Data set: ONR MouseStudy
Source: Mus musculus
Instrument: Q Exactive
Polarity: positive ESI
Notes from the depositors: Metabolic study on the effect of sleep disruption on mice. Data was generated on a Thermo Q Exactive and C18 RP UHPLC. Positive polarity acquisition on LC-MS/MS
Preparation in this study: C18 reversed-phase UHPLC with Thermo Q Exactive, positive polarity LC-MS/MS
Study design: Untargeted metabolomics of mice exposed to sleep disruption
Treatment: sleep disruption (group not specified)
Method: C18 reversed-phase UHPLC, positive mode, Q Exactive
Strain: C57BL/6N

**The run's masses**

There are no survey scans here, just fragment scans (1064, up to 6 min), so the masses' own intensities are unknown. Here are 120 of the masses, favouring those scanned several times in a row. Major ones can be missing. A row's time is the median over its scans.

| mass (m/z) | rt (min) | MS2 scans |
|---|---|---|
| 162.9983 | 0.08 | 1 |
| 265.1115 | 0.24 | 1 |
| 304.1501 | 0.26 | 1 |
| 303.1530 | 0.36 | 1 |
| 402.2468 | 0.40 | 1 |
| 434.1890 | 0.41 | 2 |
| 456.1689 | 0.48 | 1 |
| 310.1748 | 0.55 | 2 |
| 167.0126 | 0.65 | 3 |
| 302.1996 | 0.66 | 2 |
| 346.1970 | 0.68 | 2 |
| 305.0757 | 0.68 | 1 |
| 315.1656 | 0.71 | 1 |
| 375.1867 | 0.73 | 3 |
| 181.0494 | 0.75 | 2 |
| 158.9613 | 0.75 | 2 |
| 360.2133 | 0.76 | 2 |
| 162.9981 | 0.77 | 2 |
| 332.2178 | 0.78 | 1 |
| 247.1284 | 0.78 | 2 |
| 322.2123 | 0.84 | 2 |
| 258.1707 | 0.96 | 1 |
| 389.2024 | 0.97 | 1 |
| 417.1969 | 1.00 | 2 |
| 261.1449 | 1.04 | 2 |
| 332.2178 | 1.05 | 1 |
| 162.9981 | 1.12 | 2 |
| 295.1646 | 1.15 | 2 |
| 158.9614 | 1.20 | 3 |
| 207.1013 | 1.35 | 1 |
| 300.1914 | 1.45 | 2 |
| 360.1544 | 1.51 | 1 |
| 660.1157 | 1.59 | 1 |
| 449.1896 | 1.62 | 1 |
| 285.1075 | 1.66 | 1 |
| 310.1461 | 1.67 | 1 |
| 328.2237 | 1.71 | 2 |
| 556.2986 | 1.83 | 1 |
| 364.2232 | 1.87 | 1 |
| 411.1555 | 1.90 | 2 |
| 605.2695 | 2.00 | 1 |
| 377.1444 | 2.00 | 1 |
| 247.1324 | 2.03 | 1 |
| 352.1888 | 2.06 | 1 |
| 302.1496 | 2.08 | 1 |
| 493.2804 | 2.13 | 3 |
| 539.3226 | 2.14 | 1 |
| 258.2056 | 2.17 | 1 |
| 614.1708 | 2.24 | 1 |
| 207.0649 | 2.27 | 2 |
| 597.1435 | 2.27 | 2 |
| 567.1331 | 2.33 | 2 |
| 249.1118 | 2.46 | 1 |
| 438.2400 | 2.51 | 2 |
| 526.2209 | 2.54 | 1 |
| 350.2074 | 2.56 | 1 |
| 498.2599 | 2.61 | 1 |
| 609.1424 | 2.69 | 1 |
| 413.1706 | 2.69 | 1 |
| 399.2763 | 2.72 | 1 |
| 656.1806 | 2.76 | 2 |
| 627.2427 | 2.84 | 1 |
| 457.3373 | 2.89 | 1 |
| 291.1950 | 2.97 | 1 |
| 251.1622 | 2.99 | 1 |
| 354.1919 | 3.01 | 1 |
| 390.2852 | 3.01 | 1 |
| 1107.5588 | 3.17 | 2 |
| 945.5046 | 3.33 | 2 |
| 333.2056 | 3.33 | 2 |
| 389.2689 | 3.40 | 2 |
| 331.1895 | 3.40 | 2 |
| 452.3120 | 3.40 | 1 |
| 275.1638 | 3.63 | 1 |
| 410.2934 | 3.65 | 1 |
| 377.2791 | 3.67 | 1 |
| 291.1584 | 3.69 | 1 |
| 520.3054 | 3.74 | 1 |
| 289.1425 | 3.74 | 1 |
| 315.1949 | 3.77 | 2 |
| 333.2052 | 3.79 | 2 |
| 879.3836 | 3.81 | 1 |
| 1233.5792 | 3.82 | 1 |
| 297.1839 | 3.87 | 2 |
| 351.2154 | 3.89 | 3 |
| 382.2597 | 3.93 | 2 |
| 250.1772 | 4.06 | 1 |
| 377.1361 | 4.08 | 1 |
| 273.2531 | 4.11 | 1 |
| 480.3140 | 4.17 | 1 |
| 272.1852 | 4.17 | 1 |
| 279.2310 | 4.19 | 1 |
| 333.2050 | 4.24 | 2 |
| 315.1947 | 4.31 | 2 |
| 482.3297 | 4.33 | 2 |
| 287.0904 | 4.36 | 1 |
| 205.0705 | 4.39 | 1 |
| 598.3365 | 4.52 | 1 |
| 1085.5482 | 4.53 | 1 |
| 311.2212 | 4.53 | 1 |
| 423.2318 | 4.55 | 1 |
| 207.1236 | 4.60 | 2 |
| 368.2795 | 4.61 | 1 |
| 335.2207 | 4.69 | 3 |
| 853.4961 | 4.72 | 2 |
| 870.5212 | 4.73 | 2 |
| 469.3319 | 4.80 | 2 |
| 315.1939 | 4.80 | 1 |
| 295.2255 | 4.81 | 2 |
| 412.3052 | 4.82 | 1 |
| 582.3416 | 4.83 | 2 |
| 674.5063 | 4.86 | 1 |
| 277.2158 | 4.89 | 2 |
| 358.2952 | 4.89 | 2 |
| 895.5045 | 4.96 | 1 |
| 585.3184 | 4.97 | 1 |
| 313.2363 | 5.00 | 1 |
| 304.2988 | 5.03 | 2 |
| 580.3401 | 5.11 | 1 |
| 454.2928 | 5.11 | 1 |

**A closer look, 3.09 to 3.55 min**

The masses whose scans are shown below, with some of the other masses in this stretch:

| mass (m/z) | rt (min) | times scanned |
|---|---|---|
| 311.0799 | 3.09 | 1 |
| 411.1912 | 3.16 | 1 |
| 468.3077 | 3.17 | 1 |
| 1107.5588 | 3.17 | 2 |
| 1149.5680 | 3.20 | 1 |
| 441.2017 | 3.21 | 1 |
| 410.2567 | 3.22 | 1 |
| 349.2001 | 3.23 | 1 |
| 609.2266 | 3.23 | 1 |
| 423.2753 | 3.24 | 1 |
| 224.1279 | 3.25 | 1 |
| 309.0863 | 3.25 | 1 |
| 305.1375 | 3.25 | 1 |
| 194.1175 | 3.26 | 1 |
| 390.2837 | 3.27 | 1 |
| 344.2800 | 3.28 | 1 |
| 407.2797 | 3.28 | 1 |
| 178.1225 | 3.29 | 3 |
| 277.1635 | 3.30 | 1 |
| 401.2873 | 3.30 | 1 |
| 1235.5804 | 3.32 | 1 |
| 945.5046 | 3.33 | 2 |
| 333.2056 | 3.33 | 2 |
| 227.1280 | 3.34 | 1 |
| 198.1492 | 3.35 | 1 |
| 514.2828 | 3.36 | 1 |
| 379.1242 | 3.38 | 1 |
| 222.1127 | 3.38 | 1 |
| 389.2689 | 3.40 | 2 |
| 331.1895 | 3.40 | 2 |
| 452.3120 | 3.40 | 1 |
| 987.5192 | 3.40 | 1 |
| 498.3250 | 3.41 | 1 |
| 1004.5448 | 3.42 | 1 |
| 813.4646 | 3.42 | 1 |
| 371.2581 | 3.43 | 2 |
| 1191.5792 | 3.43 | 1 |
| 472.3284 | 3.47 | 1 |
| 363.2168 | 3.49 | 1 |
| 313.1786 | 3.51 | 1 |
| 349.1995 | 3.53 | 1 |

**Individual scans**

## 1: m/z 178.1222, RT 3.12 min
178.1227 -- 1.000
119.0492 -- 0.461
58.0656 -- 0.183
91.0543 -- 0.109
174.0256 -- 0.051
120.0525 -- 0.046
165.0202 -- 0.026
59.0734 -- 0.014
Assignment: Composition C11H16NO+; not identified further. Likely class: Benzene and substituted derivatives.
Possible structures for C11H16NO [M]+ (probability):
- (3-formylphenyl)methyl-trimethylazanium, C[N+](C)(C)Cc1cccc(C=O)c1 0.34
- (2-formylphenyl)methyl-trimethylazanium, C[N+](C)(C)Cc1ccccc1C=O 0.27
- trimethyl(phenacyl)azanium, C[N+](C)(C)CC(=O)c1ccccc1 0.16
- (4-formylphenyl)methyl-trimethylazanium, C[N+](C)(C)Cc1ccc(C=O)cc1 0.04
- something else 0.19
Peak assignments:
- m/z 58.0656 C3H8N+
- m/z 91.0543 C7H7+ (loss of C4H9NO)
- m/z 119.0492 C8H7O+ (loss of C3H9N)
- m/z 178.1227 C11H16NO+ precursor

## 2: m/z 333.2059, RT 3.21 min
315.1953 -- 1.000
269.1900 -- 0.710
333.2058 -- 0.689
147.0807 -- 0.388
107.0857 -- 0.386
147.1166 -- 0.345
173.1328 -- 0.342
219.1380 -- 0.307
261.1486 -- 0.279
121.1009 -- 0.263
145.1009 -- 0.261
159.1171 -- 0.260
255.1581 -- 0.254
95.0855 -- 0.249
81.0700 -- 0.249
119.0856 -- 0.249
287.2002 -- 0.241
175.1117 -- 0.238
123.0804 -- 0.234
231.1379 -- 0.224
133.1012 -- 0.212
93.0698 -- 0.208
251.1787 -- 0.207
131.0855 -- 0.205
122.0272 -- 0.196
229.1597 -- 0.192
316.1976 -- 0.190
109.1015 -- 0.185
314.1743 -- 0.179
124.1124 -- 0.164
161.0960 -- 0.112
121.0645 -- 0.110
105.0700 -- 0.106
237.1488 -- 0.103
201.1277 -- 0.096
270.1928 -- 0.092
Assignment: Composition C20H29O4+; not identified further.
Peak assignments:
- m/z 81.0700 C6H9+
- m/z 93.0698 C7H9+
- m/z 95.0855 C7H11+
- m/z 105.0700 C8H9+
- m/z 107.0857 C8H11+
- m/z 109.1015 C8H13+
- m/z 119.0856 C9H11+
- m/z 121.0645 C8H9O+
- m/z 121.1009 C9H13+
- m/z 123.0804 C8H11O+
- m/z 131.0855 C10H11+
- m/z 133.1012 C10H13+
- m/z 145.1009 C11H13+
- m/z 147.0807 C10H11O+
- m/z 147.1166 C11H15+
- m/z 159.1171 C12H15+
- m/z 161.0960 C11H13O+
- m/z 173.1328 C13H17+
- m/z 175.1117 C12H15O+
- m/z 201.1277 C14H17O+
- m/z 219.1380 C14H19O2+
- m/z 229.1597 C16H21O+
- m/z 231.1379 C15H19O2+
- m/z 237.1488 C14H21O3+ (loss of C6H8O)
- m/z 251.1787 C19H23+
- m/z 255.1581 C14H23O4+ (loss of C6H6)
- m/z 261.1486 C16H21O3+ (loss of C4H8O)
- m/z 269.1900 C19H25O+ (loss of CH2O2 + H2O)
- m/z 287.2002 C19H27O2+ (loss of CH2O2)
- m/z 315.1953 C20H27O3+ (loss of H2O)
- m/z 333.2058 C20H29O4+ precursor

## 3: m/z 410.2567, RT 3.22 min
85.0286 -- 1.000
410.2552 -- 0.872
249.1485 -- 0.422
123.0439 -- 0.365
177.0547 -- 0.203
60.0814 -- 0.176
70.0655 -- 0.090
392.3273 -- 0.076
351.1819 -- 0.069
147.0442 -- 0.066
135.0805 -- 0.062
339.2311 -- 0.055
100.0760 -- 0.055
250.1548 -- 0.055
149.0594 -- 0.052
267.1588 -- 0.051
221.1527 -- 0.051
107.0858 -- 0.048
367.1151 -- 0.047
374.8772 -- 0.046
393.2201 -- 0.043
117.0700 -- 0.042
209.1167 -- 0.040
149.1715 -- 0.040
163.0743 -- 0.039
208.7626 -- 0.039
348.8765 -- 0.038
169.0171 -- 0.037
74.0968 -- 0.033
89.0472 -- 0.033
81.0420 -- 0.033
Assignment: Likely formula C22H35NO6 ([M+H]+, ion C22H36NO6+). Likely class: Fatty Acyls.
Possible structures for C22H35NO6 [M+H]+ (probability):
- C[N+](C)(C)CC(CC(=O)[O-])OC(=O)CCCCCCCCc1ccc(O)c(O)c1 (in silico) 0.15
- C[N+](C)(C)CC(CC(=O)[O-])OC(=O)CCCCCCCCc1cc(O)cc(O)c1 (in silico) 0.07
- something else 0.78
Peak assignments:
- m/z 60.0814 C3H10N+
- m/z 70.0655 C4H8N+
- m/z 85.0286 C4H5O2+
- m/z 100.0760 C5H10NO+
- m/z 107.0858 C8H11+
- m/z 117.0700 C9H9+
- m/z 123.0439 C7H7O2+
- m/z 135.0805 C9H11O+
- m/z 147.0442 C9H7O2+
- m/z 149.0594 C9H9O2+
- m/z 177.0547 C10H9O3+
- m/z 209.1167 C12H17O3+
- m/z 221.1527 C14H21O2+
- m/z 249.1485 C15H21O3+
- m/z 267.1588 C15H23O4+
- m/z 351.1819 C19H27O6+ (loss of C3H9N)
- m/z 410.2552 C22H36NO6+ precursor

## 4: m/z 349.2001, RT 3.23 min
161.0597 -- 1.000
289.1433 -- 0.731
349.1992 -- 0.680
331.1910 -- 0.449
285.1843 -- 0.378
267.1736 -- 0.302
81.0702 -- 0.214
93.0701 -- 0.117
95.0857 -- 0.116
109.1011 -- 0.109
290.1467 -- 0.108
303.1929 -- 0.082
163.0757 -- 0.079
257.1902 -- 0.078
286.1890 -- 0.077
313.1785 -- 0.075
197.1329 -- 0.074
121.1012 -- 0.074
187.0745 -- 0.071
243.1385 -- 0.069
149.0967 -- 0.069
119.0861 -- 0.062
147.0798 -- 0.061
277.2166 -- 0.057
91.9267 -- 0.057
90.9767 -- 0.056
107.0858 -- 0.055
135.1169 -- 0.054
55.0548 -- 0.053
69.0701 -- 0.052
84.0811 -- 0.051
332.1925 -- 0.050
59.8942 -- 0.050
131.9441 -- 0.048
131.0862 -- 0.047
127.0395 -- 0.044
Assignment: Composition C20H29O5+; not identified further.
Peak assignments:
- m/z 55.0548 C4H7+
- m/z 69.0701 C5H9+
- m/z 81.0702 C6H9+
- m/z 93.0701 C7H9+
- m/z 95.0857 C7H11+
- m/z 107.0858 C8H11+
- m/z 109.1011 C8H13+
- m/z 119.0861 C9H11+
- m/z 121.1012 C9H13+
- m/z 127.0395 C6H7O3+
- m/z 131.0862 C10H11+
- m/z 135.1169 C10H15+
- m/z 147.0798 C10H11O+
- m/z 149.0967 C10H13O+
- m/z 161.0597 C10H9O2+
- m/z 163.0757 C10H11O2+
- m/z 187.0745 C12H11O2+
- m/z 197.1329 C15H17+
- m/z 243.1385 C16H19O2+
- m/z 257.1902 C18H25O+ (loss of C2H4O4)
- m/z 267.1736 C19H23O+
- m/z 277.2166 C18H29O2+ (loss of C2O3)
- m/z 285.1843 C19H25O2+ (loss of CH2O2 + H2O)
- m/z 289.1433 C17H21O4+ (loss of C3H8O)
- m/z 313.1785 C20H25O3+ (loss of 2 H2O)
- m/z 331.1910 C20H27O4+ (loss of H2O)
- m/z 349.1992 C20H29O5+ precursor

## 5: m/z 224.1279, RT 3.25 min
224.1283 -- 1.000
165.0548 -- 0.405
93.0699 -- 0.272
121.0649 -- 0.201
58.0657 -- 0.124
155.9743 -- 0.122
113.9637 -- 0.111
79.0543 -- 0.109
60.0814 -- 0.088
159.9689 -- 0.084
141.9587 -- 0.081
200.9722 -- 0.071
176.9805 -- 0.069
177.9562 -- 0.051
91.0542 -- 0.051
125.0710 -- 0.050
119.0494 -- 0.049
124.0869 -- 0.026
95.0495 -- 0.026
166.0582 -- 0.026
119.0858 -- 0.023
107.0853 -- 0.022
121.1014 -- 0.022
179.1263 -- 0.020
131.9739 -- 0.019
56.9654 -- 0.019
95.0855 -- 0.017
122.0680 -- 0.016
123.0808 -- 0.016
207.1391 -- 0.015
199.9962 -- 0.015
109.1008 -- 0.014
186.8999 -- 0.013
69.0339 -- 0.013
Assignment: Composition C12H18NO3+; not identified further.
Peak assignments:
- m/z 58.0657 C3H8N+
- m/z 60.0814 C3H10N+
- m/z 79.0543 C6H7+
- m/z 91.0542 C7H7+
- m/z 93.0699 C7H9+
- m/z 95.0495 C6H7O+
- m/z 95.0855 C7H11+
- m/z 107.0853 C8H11+
- m/z 119.0494 C8H7O+
- m/z 119.0858 C9H11+
- m/z 121.0649 C8H9O+
- m/z 121.1014 C9H13+
- m/z 165.0548 C9H9O3+ (loss of C3H9N)
- m/z 224.1283 C12H18NO3+ precursor

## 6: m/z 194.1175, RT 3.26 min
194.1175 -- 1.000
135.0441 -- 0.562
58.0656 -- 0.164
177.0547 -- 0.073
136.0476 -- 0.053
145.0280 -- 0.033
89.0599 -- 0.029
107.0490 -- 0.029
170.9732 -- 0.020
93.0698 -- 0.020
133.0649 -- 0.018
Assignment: Composition C11H16NO2+; not identified further.
Possible structures for C11H16NO2 [M]+ (probability):
- (4-carboxyphenyl)methyl-trimethylazanium, C[N+](C)(C)Cc1ccc(C(=O)O)cc1 0.15
- something else 0.85
Peak assignments:
- m/z 58.0656 C3H8N+
- m/z 107.0490 C7H7O+ (loss of C4H9NO)
- m/z 135.0441 C8H7O2+ (loss of C3H9N)
- m/z 194.1175 C11H16NO2+ precursor

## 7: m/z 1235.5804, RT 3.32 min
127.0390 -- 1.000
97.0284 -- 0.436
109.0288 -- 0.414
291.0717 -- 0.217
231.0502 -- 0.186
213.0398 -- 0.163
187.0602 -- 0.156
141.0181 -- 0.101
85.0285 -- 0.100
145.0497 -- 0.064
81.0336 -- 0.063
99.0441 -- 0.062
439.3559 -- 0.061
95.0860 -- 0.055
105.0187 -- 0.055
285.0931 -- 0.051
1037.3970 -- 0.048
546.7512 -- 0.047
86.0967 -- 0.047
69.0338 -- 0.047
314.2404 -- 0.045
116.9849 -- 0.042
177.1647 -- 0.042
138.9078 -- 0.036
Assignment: Likely formula C29H47NO11S ([2M+H]+, ion C58H95N2O22S2+). Likely class: Steroids and steroid derivatives. Another ion of the same compound would help confirm this.
Peak assignments:
- m/z 69.0338 C4H5O+
- m/z 81.0336 C5H5O+
- m/z 85.0285 C4H5O2+
- m/z 86.0967 C5H12N+
- m/z 95.0860 C7H11+
- m/z 97.0284 C5H5O2+
- m/z 99.0441 C5H7O2+
- m/z 105.0187 C3H5O4+
- m/z 109.0288 C6H5O2+
- m/z 127.0390 C6H7O3+
- m/z 141.0181 C6H5O4+
- m/z 145.0497 C6H9O4+
- m/z 177.1647 C13H21+

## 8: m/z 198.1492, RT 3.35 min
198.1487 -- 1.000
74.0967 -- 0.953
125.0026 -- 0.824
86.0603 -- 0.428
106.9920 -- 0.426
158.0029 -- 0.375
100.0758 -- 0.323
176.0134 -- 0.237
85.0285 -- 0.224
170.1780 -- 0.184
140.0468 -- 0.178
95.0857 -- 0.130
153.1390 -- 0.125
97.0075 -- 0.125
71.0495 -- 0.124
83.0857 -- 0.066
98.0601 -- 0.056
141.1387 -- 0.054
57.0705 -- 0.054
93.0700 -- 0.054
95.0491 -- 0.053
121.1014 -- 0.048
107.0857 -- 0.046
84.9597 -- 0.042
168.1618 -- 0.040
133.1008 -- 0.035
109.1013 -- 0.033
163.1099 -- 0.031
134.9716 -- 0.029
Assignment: Tentative composition C11H20NO2+.

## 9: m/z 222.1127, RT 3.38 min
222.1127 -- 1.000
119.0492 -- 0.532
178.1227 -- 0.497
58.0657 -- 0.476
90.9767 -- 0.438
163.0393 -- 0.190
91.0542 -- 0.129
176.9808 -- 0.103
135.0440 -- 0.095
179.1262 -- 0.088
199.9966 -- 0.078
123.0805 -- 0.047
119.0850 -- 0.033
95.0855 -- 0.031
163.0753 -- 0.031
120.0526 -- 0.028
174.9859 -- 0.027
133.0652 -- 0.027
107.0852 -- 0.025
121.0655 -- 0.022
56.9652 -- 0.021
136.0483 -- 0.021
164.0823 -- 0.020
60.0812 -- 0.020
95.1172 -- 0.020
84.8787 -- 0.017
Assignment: Composition C12H16NO3+; not identified further.
Possible structures for C12H16NO3 [M]+ (probability):
- C[N+](C)(C)CC(=O)c1ccc(C(=O)O)cc1 (in silico) 0.09
- C[N+](C)(C)C(C(=O)O)C(=O)c1ccccc1 (in silico) 0.07
- something else 0.84
Peak assignments:
- m/z 58.0657 C3H8N+
- m/z 91.0542 C7H7+
- m/z 95.0855 C7H11+
- m/z 107.0852 C8H11+
- m/z 119.0492 C8H7O+
- m/z 119.0850 C9H11+
- m/z 121.0655 C8H9O+
- m/z 123.0805 C8H11O+ (loss of C4H5NO2)
- m/z 133.0652 C9H9O+ (loss of C3H7NO2)
- m/z 135.0440 C8H7O2+ (loss of C4H9NO)
- m/z 163.0393 C9H7O3+ (loss of C3H9N)
- m/z 163.0753 C10H11O2+ (loss of C2H5NO)
- m/z 178.1227 C11H16NO+ (loss of CO2)
- m/z 222.1127 C12H16NO3+ precursor

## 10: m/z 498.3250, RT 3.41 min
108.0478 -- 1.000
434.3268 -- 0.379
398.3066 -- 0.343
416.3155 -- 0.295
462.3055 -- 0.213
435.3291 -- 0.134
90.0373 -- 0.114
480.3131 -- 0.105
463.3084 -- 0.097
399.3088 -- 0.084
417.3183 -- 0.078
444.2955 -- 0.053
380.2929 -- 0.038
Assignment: Likely formula C27H47NO5S ([M+H]+, ion C27H48NO5S+). Likely class: Steroids and steroid derivatives.
Possible structures for C27H47NO5S [M+H]+ (probability):
- CC(CCC(=O)NCCS(C)=O)C1CCC2C3C(O)CC4CC(O)CCC4(C)C3CC(O)C12C 0.19
- CC(CCC(=O)NCCS(C)=O)C1CCC2C3C(O)C(O)C4CC(O)CCC4(C)C3CCC12C (in silico) 0.11
- something else 0.70
Peak assignments:
- m/z 90.0373 C3H8NS+
- m/z 108.0478 C3H10NOS+
- m/z 416.3155 C26H42NO3+
- m/z 444.2955 C27H42NO2S+ (loss of 3 H2O)
- m/z 462.3055 C27H44NO3S+ (loss of 2 H2O)
- m/z 480.3131 C27H46NO4S+ (loss of H2O)

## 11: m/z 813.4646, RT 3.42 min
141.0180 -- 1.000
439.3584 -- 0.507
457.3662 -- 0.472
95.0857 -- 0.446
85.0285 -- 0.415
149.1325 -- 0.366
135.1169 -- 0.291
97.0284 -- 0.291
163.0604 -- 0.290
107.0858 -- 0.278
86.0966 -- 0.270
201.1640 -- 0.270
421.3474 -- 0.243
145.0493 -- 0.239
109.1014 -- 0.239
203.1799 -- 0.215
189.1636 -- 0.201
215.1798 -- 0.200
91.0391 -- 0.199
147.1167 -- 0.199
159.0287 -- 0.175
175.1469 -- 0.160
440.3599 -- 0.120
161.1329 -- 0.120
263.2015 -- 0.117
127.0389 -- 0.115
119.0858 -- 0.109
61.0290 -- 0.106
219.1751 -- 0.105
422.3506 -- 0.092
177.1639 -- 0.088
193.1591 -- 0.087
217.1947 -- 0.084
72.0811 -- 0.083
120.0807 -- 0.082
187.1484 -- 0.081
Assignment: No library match. No confident formula. Low-mass fragments fit 161.1329 C12H17+, 149.1325 C11H17+, 147.1167 C11H15+, 135.1169 C10H15+, 120.0807 C8H10N+, 119.0858 C9H11+, 109.1014 C8H13+, 107.0858 C8H11+, 95.0857 C7H11+, 91.0391 C3H7O3+, 86.0966 C5H12N+, 85.0285 C4H5O2+, 72.0811 C4H10N+, 61.0290 C2H5O2+.

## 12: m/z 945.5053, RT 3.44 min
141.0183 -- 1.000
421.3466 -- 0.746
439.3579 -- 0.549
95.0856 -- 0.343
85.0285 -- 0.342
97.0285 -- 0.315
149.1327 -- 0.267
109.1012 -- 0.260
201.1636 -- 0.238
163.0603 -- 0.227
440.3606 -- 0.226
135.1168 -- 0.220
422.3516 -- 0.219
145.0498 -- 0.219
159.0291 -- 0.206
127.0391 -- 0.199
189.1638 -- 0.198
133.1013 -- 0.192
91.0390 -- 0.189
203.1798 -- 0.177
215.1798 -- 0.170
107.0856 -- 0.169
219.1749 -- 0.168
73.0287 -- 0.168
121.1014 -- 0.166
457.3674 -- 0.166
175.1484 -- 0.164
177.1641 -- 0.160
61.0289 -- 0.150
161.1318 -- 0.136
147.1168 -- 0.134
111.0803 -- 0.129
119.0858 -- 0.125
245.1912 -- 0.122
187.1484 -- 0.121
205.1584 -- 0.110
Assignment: Likely formula C47H76O19 ([M+H]+, ion C47H77O19+).
Possible structures for C47H76O19 [M+H]+ (probability):
- Kudzusaponin SA2, CC1(C)CC2C3=CCC4C5(C)CCC(OC6OC(C(=O)O)C(O)C(O)C6OC6OC(CO)C(O)C(O)C6O)C(C)(CO)C5CCC4(C)C3(C)CCC2(C)C(OC2OCC(O)C(O)C2O)C1O 0.15
- something else 0.85
Peak assignments:
- m/z 61.0289 C2H5O2+
- m/z 73.0287 C3H5O2+
- m/z 85.0285 C4H5O2+
- m/z 91.0390 C3H7O3+
- m/z 95.0856 C7H11+
- m/z 97.0285 C5H5O2+
- m/z 107.0856 C8H11+
- m/z 109.1012 C8H13+
- m/z 111.0803 C7H11O+
- m/z 119.0858 C9H11+
- m/z 121.1014 C9H13+
- m/z 127.0391 C6H7O3+
- m/z 133.1013 C10H13+
- m/z 135.1168 C10H15+
- m/z 141.0183 C6H5O4+
- m/z 145.0498 C6H9O4+
- m/z 147.1168 C11H15+
- m/z 149.1327 C11H17+
- m/z 159.0291 C6H7O5+
- m/z 161.1318 C12H17+
- m/z 163.0603 C6H11O5+
- m/z 175.1484 C13H19+
- m/z 177.1641 C13H21+
- m/z 187.1484 C14H19+
- m/z 189.1638 C14H21+
- m/z 201.1636 C15H21+
- m/z 203.1798 C15H23+
- m/z 205.1584 C14H21O+
- m/z 215.1798 C16H23+
- m/z 219.1749 C15H23O+
- m/z 245.1912 C17H25O+
- m/z 421.3466 C30H45O+
- m/z 439.3579 C30H47O2+
- m/z 457.3674 C30H49O3+

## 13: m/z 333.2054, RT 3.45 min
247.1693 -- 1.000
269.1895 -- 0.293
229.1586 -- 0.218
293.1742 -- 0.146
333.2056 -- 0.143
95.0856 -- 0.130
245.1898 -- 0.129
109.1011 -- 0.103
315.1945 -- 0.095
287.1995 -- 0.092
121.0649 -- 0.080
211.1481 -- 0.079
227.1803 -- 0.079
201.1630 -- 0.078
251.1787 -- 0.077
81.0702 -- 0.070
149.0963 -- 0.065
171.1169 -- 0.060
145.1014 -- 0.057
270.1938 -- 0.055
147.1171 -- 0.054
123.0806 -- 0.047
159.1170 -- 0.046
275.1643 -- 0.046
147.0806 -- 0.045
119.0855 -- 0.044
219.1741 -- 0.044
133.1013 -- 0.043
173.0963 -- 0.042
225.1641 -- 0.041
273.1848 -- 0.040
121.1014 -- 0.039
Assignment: Composition C20H29O4+; not identified further.
Peak assignments:
- m/z 81.0702 C6H9+
- m/z 95.0856 C7H11+
- m/z 109.1011 C8H13+
- m/z 119.0855 C9H11+
- m/z 121.0649 C8H9O+
- m/z 123.0806 C8H11O+
- m/z 133.1013 C10H13+
- m/z 145.1014 C11H13+
- m/z 147.0806 C10H11O+
- m/z 147.1171 C11H15+
- m/z 149.0963 C10H13O+
- m/z 159.1170 C12H15+
- m/z 171.1169 C13H15+
- m/z 173.0963 C12H13O+
- m/z 201.1630 C15H21+
- m/z 211.1481 C16H19+
- m/z 219.1741 C15H23O+
- m/z 225.1641 C17H21+
- m/z 227.1803 C17H23+
- m/z 229.1586 C16H21O+
- m/z 245.1898 C17H25O+ (loss of C3H4O3)
- m/z 247.1693 C16H23O2+ (loss of C4H6O2)
- m/z 251.1787 C19H23+
- m/z 269.1895 C19H25O+ (loss of CH2O2 + H2O)
- m/z 275.1643 C17H23O3+ (loss of C3H6O)
- m/z 287.1995 C19H27O2+ (loss of CH2O2)
- m/z 293.1742 C17H25O4+ (loss of C3H4)
- m/z 315.1945 C20H27O3+ (loss of H2O)
- m/z 333.2056 C20H29O4+ precursor

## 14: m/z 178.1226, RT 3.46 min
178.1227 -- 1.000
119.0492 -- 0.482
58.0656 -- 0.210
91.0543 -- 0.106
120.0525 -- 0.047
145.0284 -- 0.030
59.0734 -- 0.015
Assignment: Composition C11H16NO+; not identified further. Likely class: Benzene and substituted derivatives.
Possible structures for C11H16NO [M]+ (probability):
- (3-formylphenyl)methyl-trimethylazanium, C[N+](C)(C)Cc1cccc(C=O)c1 0.34
- (2-formylphenyl)methyl-trimethylazanium, C[N+](C)(C)Cc1ccccc1C=O 0.27
- trimethyl(phenacyl)azanium, C[N+](C)(C)CC(=O)c1ccccc1 0.16
- (4-formylphenyl)methyl-trimethylazanium, C[N+](C)(C)Cc1ccc(C=O)cc1 0.04
- something else 0.19
Peak assignments:
- m/z 58.0656 C3H8N+
- m/z 91.0543 C7H7+ (loss of C4H9NO)
- m/z 119.0492 C8H7O+ (loss of C3H9N)
- m/z 178.1227 C11H16NO+ precursor

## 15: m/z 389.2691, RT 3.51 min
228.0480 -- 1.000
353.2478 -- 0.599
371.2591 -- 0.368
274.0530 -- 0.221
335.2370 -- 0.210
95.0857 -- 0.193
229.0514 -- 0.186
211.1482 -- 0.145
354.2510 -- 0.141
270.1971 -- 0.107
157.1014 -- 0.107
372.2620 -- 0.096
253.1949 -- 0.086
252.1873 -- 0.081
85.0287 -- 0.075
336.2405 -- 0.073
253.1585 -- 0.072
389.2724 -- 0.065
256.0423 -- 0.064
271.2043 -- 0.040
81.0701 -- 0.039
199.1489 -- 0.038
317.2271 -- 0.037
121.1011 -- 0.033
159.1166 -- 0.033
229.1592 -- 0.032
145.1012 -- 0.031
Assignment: Tentative composition C24H37O4+. Likely class: Steroids and steroid derivatives.
Peak assignments:
- m/z 85.0287 C4H5O2+
- m/z 95.0857 C7H11+
- m/z 157.1014 C12H13+
- m/z 211.1482 C16H19+
- m/z 253.1949 C19H25+
- m/z 270.1971 C19H26O+•
- m/z 271.2043 C19H27O+
- m/z 335.2370 C24H31O+ (loss of 3 H2O)
- m/z 353.2478 C24H33O2+ (loss of 2 H2O)
- m/z 371.2591 C24H35O3+ (loss of H2O)
- m/z 389.2724 C24H37O4+ precursor

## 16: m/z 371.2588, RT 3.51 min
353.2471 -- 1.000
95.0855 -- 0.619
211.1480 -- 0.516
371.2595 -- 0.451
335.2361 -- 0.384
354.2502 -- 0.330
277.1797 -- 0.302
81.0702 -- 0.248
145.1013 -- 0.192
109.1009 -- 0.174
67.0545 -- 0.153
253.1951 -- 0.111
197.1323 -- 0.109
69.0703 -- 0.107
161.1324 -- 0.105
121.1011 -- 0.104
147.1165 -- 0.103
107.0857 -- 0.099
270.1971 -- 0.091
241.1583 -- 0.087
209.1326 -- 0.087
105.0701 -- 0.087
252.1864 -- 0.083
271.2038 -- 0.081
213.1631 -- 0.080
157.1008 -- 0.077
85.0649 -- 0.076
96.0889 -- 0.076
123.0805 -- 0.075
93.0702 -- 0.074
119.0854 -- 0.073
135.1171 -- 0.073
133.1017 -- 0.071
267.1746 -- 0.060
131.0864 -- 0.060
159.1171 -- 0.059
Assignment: Composition C24H35O3+; not identified further. Likely class: Steroids and steroid derivatives.
Peak assignments:
- m/z 67.0545 C5H7+
- m/z 69.0703 C5H9+
- m/z 81.0702 C6H9+
- m/z 85.0649 C5H9O+
- m/z 93.0702 C7H9+
- m/z 95.0855 C7H11+
- m/z 105.0701 C8H9+
- m/z 107.0857 C8H11+
- m/z 109.1009 C8H13+
- m/z 119.0854 C9H11+
- m/z 121.1011 C9H13+
- m/z 123.0805 C8H11O+
- m/z 131.0864 C10H11+
- m/z 133.1017 C10H13+
- m/z 135.1171 C10H15+
- m/z 145.1013 C11H13+
- m/z 147.1165 C11H15+
- m/z 157.1008 C12H13+
- m/z 159.1171 C12H15+
- m/z 161.1324 C12H17+
- m/z 197.1323 C15H17+
- m/z 209.1326 C16H17+
- m/z 211.1480 C16H19+
- m/z 213.1631 C16H21+
- m/z 241.1583 C17H21O+
- m/z 253.1951 C19H25+
- m/z 267.1746 C19H23O+
- m/z 271.2038 C19H27O+
- m/z 277.1797 C17H25O3+ (loss of C7H10)
- m/z 335.2361 C24H31O+ (loss of 2 H2O)
- m/z 353.2471 C24H33O2+ (loss of H2O)
- m/z 371.2595 C24H35O3+ precursor

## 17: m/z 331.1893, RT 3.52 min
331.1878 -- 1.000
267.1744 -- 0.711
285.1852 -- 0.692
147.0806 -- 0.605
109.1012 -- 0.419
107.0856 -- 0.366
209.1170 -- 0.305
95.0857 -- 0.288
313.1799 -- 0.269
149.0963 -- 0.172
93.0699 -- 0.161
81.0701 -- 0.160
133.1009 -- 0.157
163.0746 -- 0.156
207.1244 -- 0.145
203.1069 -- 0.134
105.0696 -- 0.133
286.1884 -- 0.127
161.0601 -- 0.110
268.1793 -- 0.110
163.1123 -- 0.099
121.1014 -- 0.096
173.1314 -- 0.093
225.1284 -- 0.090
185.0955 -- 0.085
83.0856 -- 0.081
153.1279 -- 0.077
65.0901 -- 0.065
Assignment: Composition C20H27O4+; not identified further.
Peak assignments:
- m/z 81.0701 C6H9+
- m/z 83.0856 C6H11+
- m/z 93.0699 C7H9+
- m/z 95.0857 C7H11+
- m/z 105.0696 C8H9+
- m/z 107.0856 C8H11+
- m/z 109.1012 C8H13+
- m/z 121.1014 C9H13+
- m/z 133.1009 C10H13+
- m/z 147.0806 C10H11O+
- m/z 149.0963 C10H13O+
- m/z 153.1279 C10H17O+
- m/z 161.0601 C10H9O2+
- m/z 163.0746 C10H11O2+
- m/z 163.1123 C11H15O+
- m/z 173.1314 C13H17+
- m/z 185.0955 C13H13O+
- m/z 203.1069 C13H15O2+
- m/z 209.1170 C12H17O3+
- m/z 225.1284 C16H17O+
- m/z 267.1744 C19H23O+ (loss of CH2O2 + H2O)
- m/z 285.1852 C19H25O2+ (loss of CH2O2)
- m/z 313.1799 C20H25O3+ (loss of H2O)
- m/z 331.1878 C20H27O4+ precursor

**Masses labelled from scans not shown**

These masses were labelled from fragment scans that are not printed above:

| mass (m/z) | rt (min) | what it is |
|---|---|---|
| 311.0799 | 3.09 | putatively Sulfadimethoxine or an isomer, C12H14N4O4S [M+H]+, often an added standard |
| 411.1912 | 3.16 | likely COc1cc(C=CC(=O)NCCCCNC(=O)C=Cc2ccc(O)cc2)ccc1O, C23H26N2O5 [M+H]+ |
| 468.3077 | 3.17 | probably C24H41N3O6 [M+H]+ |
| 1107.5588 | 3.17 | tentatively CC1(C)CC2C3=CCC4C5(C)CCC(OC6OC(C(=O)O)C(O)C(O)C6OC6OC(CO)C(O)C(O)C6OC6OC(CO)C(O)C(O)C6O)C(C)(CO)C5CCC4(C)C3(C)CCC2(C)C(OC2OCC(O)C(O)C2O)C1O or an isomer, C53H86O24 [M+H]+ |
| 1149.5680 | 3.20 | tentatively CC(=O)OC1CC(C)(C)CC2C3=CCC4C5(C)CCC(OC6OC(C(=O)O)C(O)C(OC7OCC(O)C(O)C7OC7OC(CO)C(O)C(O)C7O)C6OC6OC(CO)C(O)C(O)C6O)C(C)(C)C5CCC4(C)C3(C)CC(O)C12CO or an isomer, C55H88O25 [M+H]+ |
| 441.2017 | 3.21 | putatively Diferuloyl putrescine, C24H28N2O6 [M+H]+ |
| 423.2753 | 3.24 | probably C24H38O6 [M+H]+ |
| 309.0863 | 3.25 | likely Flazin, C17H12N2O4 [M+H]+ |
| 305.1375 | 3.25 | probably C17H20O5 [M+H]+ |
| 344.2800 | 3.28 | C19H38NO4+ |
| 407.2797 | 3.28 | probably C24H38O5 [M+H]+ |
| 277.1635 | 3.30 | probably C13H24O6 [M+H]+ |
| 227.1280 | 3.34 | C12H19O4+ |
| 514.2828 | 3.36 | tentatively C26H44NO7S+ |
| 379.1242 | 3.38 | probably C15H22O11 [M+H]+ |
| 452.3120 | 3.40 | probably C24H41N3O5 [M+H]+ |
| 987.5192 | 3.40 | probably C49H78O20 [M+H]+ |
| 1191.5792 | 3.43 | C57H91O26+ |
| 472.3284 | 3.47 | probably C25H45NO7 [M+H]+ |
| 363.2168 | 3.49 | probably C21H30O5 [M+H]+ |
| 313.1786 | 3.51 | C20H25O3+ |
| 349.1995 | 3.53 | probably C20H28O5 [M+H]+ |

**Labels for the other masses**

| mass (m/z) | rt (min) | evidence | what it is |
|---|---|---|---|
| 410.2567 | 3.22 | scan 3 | probably C22H35NO6 [M+H]+ |
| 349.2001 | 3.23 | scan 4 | C20H29O5+ |
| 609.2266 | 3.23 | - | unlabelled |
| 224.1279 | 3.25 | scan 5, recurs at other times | C12H18NO3+ (perhaps background, or a peak's tail) |
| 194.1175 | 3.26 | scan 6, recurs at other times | C11H16NO2+ (perhaps background, or a peak's tail) |
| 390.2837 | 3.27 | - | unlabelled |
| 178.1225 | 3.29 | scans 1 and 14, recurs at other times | C11H16NO+ (perhaps background, or a peak's tail) |
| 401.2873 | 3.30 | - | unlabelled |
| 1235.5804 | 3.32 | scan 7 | probably C29H47NO11S [2M+H]+ |
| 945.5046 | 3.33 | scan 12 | probably C47H76O19 [M+H]+ |
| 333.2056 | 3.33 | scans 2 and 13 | C20H29O4+ |
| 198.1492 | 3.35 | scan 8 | tentatively C11H20NO2+ |
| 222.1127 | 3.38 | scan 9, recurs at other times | C12H16NO3+ (perhaps background, or a peak's tail) |
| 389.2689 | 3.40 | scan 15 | tentatively C24H37O4+ |
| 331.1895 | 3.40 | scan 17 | C20H27O4+ |
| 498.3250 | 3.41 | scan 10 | probably C27H47NO5S [M+H]+ |
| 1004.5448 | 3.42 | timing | probably [M+NH4]+ of the molecule that gives 987.5192 (C49H78O20) |
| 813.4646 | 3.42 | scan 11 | unlabelled |
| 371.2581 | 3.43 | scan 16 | C24H35O3+ |

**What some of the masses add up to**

- At 3.40 min, 2 masses probably come from one molecule, C49H78O20: 987.5192 [M+H]+ and 1004.5448 [M+NH4]+.